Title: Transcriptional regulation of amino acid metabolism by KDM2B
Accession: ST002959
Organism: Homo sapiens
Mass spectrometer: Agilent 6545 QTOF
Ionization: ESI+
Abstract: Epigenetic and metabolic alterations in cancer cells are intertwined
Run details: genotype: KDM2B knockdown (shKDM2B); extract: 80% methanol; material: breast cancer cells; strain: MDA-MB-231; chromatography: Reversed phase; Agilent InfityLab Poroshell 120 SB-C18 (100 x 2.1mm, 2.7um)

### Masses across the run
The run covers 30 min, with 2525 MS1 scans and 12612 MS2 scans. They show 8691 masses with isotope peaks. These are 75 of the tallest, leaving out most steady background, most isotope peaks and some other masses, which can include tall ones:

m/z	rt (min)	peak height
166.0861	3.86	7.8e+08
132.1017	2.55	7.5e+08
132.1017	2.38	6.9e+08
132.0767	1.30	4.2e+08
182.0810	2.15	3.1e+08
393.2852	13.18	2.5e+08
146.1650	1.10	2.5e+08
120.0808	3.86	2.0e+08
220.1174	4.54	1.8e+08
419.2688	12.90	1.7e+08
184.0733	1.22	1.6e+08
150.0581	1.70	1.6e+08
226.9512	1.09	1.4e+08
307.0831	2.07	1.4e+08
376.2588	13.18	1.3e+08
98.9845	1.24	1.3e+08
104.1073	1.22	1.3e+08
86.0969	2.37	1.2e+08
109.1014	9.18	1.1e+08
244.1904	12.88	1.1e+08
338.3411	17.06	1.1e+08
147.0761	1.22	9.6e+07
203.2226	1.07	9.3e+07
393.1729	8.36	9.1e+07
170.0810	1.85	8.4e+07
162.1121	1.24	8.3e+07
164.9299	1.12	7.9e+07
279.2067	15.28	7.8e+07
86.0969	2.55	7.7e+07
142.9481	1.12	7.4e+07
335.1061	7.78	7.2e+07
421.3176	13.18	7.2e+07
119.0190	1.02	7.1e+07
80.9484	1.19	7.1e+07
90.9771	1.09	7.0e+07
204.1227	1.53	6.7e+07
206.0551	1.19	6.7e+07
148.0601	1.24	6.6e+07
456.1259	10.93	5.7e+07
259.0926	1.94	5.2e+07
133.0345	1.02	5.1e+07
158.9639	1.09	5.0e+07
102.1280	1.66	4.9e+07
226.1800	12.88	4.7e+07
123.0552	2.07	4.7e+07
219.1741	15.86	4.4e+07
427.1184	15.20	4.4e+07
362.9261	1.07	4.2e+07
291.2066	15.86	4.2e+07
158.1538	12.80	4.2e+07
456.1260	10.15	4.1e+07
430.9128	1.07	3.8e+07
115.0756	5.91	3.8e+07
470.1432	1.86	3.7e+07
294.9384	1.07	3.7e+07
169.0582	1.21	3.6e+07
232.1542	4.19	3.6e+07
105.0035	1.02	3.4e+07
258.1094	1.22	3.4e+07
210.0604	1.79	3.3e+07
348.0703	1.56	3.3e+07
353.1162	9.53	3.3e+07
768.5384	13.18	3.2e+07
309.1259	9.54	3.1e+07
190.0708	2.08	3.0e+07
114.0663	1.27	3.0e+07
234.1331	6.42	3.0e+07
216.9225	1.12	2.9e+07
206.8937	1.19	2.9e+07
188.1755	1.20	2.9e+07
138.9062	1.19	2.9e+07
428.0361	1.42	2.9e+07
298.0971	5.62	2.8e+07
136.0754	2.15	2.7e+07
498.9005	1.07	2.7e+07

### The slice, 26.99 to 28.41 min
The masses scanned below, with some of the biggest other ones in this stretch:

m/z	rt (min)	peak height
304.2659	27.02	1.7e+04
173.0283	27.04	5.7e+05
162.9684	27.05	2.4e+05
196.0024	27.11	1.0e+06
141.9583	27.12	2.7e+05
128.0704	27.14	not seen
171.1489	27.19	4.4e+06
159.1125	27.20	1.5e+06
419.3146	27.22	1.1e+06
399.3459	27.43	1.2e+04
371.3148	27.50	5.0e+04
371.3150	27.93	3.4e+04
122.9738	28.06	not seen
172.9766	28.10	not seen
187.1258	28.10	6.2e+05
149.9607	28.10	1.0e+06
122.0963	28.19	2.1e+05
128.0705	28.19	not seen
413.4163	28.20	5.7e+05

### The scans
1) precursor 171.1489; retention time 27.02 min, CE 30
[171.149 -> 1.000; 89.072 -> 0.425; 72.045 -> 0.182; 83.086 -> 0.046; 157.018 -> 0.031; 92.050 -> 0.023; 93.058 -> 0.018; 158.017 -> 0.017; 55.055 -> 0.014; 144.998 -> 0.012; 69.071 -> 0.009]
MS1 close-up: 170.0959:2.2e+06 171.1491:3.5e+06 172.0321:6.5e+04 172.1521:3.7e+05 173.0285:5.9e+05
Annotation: Assigned product ions: 89.072 C3H9N2O+, 83.086 C6H11+, 72.045 C3H6NO+. Tentatively 3-Cyclohexyl-1,1-dimethylurea, CN(C)C(=O)NC1CCCCC1 (C9H18N2O, [M+H]+). Confidence 0.65.
Possible structures for C9H18N2O [M+H]+ (probability):
  3-Cyclohexyl-1,1-dimethylurea, CN(C)C(=O)NC1CCCCC1 (65%)
  something else (35%)

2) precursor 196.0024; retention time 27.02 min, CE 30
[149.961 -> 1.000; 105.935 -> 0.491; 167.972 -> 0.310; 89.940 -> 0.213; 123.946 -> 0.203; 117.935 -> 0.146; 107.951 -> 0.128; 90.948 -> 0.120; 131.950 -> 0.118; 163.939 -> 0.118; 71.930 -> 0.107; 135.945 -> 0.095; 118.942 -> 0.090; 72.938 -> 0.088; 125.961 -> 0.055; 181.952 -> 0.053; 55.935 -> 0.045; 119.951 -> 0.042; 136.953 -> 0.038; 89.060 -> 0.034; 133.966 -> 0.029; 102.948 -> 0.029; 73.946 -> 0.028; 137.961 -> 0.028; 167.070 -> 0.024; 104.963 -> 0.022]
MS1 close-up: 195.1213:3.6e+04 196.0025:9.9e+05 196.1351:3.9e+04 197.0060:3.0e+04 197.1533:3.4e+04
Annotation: Reads as inorganic or metal-containing ion. Confidence 0.80.

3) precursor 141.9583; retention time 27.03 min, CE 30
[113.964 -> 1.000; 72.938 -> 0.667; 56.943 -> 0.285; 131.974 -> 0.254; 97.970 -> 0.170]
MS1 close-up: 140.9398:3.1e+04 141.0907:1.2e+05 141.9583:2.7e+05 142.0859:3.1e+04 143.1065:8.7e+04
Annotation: Reads as inorganic or metal-containing ion. Confidence 0.65.

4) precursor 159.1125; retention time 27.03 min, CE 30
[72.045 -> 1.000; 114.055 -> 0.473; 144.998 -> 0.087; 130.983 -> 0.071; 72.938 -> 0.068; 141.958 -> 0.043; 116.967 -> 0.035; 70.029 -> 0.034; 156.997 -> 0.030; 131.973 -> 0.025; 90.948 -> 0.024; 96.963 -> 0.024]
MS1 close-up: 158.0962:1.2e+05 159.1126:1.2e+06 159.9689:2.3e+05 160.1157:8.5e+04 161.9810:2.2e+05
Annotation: Fragment formulas: 114.055 C5H8NO2+, 72.045 C3H6NO+. [M+H]+ of C7H14N2O2; a weak lead is N,N-dimethylmorpholine-4-carboxamide, CN(C)C(=O)N1CCOCC1 or something close to it. Confidence 0.51.
Possible structures for C7H14N2O2 [M+H]+ (probability):
  N,N-dimethylmorpholine-4-carboxamide, CN(C)C(=O)N1CCOCC1 (48%)
  something else (52%)

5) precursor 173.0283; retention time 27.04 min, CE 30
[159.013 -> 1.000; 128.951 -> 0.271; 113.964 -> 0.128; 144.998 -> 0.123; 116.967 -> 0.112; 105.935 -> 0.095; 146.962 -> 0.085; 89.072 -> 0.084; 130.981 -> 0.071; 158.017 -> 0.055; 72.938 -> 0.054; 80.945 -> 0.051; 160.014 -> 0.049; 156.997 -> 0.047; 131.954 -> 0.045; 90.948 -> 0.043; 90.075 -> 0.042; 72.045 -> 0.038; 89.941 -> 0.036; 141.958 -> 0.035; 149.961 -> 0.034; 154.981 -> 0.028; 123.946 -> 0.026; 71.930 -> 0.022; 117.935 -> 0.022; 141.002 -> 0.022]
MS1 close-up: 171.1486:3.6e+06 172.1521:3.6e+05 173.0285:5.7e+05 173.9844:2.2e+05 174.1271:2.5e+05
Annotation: Reads as inorganic or metal-containing ion. Confidence 0.80.

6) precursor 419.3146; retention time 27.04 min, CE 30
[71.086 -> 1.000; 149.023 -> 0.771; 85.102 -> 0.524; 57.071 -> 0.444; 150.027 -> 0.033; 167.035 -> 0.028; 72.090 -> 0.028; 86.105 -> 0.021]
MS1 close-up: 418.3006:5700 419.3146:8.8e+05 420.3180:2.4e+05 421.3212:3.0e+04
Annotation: By mass alone: 85.102 C6H13+, 71.086 C5H11+.

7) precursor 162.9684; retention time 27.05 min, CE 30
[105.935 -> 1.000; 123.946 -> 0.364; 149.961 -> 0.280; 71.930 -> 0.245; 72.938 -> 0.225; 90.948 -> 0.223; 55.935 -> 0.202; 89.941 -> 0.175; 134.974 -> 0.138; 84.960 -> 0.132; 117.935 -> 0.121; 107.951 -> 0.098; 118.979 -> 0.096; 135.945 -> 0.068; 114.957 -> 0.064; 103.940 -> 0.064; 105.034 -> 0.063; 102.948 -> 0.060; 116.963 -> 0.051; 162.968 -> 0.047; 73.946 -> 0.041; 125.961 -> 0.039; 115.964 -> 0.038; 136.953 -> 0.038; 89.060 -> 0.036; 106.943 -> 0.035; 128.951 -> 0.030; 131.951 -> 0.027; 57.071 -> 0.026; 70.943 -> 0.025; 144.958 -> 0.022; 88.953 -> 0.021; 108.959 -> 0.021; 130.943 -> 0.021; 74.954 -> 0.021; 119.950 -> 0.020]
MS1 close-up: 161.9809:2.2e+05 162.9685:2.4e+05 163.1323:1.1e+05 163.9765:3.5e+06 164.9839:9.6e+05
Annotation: Reads as inorganic or metal-containing ion. Confidence 0.80.

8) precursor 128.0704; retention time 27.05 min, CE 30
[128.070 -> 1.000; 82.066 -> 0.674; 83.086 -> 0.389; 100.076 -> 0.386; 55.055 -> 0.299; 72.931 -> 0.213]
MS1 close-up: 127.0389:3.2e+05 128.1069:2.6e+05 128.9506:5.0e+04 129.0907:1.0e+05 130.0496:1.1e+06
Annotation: Fragment formulas: 100.076 C5H10NO+, 82.066 C5H8N+, 55.055 C4H7+. Ion C6H10NO2+, likely [M+H]+ of C6H9NO2; structure open. Confidence 0.83.
Possible structures (probability):
  N-[(2S)-1-oxopent-4-en-2-yl]formamide, C=CCC(C=O)NC=O as [M+H]+ (14%)
  O=C(O)C1CCC(O)CN1 as [M+H-H2O]+ (4%)
  (1-hydroxypiperidin-2-ylidene)methanone, O=C=C1CCCCN1O as [M+H]+ (3%)
  4-amino-2,3-dimethyl-2H-furan-5-one, CC1=C(N)C(=O)OC1C as [M+H]+ (3%)
  something else (76%)

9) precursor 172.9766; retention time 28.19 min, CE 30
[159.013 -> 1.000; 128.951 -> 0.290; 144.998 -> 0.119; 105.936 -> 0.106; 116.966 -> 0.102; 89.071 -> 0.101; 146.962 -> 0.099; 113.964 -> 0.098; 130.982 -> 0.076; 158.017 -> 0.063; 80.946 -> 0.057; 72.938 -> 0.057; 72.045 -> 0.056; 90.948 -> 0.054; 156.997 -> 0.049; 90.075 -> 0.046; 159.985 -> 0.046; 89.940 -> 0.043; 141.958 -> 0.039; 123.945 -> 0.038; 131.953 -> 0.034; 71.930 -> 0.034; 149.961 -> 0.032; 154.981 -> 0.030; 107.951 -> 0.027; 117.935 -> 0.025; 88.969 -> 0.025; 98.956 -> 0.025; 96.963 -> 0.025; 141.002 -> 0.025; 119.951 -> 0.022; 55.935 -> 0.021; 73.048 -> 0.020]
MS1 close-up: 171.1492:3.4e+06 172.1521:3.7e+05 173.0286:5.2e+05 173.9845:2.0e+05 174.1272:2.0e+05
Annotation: Reads as inorganic or metal-containing ion. Confidence 0.80.

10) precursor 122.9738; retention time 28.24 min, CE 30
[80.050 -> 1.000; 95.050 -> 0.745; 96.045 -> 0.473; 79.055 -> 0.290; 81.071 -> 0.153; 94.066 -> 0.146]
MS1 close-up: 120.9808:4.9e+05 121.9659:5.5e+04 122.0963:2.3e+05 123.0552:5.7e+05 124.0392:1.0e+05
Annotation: Unassigned.

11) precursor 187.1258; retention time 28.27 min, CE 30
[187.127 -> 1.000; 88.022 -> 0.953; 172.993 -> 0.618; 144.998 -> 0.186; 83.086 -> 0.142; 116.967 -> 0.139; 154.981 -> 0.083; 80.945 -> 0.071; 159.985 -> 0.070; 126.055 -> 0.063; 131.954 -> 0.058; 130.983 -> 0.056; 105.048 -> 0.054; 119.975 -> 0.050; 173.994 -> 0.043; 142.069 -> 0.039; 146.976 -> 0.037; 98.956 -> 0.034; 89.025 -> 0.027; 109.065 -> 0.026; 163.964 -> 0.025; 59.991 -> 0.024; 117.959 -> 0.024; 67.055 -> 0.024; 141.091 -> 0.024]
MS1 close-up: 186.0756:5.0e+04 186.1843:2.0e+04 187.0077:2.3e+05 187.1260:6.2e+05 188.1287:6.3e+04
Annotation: Assigned ions: 88.022 C3H6NS+, 83.086 C6H11+. Ion C9H19N2S+, likely [M+H]+ of C9H18N2S; structure open. Confidence 0.75.
Possible structures for C9H18N2S [M+H]+ (probability):
  3-cyclohexyl-1,1-dimethylthiourea, CN(C)C(=S)NC1CCCCC1 (53%)
  something else (47%)

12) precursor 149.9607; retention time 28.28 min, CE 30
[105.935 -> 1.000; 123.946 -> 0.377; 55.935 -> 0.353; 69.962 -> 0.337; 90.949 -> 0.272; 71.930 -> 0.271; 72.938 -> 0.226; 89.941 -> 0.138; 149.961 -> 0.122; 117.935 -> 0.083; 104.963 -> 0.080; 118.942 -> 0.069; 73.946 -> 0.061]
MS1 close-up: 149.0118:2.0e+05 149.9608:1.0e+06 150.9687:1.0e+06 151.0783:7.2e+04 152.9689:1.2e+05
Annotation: Reads as inorganic or metal-containing ion. Confidence 0.80.

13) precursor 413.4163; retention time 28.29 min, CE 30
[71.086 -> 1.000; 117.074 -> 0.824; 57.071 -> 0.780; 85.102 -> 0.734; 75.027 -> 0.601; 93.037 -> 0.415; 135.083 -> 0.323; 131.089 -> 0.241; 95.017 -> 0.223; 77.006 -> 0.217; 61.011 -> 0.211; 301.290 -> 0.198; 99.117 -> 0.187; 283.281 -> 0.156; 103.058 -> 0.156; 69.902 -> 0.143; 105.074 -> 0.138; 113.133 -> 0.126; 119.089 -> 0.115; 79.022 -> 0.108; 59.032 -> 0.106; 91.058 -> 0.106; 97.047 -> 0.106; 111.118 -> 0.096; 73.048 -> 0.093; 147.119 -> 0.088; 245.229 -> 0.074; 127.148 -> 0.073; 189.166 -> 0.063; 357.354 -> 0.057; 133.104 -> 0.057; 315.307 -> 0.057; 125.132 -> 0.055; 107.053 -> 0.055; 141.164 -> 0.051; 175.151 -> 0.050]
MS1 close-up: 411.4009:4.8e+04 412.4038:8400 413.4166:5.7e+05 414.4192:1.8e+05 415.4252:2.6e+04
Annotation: By mass alone: 113.133 C8H17+, 111.118 C8H15+, 99.117 C7H15+, 85.102 C6H13+, 71.086 C5H11+.

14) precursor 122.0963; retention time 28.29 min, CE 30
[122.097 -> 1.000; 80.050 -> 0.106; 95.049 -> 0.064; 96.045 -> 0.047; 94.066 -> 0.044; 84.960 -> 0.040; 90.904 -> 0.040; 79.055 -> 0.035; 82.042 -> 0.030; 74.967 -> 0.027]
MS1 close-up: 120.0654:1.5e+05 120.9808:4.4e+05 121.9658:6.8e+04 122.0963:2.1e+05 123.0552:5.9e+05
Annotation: Assigned product ions: 94.066 C6H8N+, 80.050 C5H6N+, 79.055 C6H7+. Best ion formula, uncertain: C8H12N+.

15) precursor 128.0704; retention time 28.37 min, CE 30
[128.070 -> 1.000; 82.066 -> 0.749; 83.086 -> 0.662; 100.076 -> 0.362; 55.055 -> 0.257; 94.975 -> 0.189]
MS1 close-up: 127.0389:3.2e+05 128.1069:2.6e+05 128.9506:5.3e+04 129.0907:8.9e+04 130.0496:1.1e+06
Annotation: Fragments: 100.076 C5H10NO+, 82.066 C5H8N+. Ion C6H10NO2+, likely [M+H]+ of C6H9NO2; structure open. Confidence 0.81.
Possible structures (probability):
  N-[(2S)-1-oxopent-4-en-2-yl]formamide, C=CCC(C=O)NC=O as [M+H]+ (6%)
  O=C(O)C1CCC(O)CN1 as [M+H-H2O]+ (4%)
  4-amino-2,3-dimethyl-2H-furan-5-one, CC1=C(N)C(=O)OC1C as [M+H]+ (3%)
  1-cyanobutan-2-yl formate, CCC(CC#N)OC=O as [M+H]+ (3%)
  something else (84%)

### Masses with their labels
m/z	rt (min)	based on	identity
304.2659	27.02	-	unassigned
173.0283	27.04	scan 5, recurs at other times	probably an inorganic or metal-containing ion (perhaps background, or a peak's tail)
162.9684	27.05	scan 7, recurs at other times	probably an inorganic or metal-containing ion (perhaps background, or a peak's tail)
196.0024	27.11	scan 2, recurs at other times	probably an inorganic or metal-containing ion (perhaps background, or a peak's tail)
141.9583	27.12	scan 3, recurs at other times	probably an inorganic or metal-containing ion (perhaps background, or a peak's tail)
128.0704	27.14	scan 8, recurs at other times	probably C6H9NO2 [M+H]+ (not in the survey scan, so doubtful) (perhaps background, or a peak's tail)
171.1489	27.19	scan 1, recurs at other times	tentatively 3-Cyclohexyl-1,1-dimethylurea, C9H18N2O [M+H]+ (perhaps background, or a peak's tail)
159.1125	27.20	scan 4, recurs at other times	tentatively N,N-dimethylmorpholine-4-carboxamide or an isomer, C7H14N2O2 [M+H]+ (perhaps background, or a peak's tail)
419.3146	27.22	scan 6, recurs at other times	unassigned (perhaps background, or a peak's tail)
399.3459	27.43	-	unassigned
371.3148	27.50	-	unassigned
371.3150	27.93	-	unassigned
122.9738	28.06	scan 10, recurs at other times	unassigned (perhaps background, or a peak's tail)
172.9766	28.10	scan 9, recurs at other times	probably an inorganic or metal-containing ion (not in the survey scan, so doubtful) (perhaps background, or a peak's tail)
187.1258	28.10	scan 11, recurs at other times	probably C9H18N2S [M+H]+ (perhaps background, or a peak's tail)
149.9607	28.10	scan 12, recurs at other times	probably an inorganic or metal-containing ion (perhaps background, or a peak's tail)
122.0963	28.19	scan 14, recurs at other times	tentatively C8H12N+ (perhaps background, or a peak's tail)
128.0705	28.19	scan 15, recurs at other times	probably C6H9NO2 [M+H]+ (not in the survey scan, so doubtful) (perhaps background, or a peak's tail)
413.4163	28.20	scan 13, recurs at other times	unassigned (perhaps background, or a peak's tail)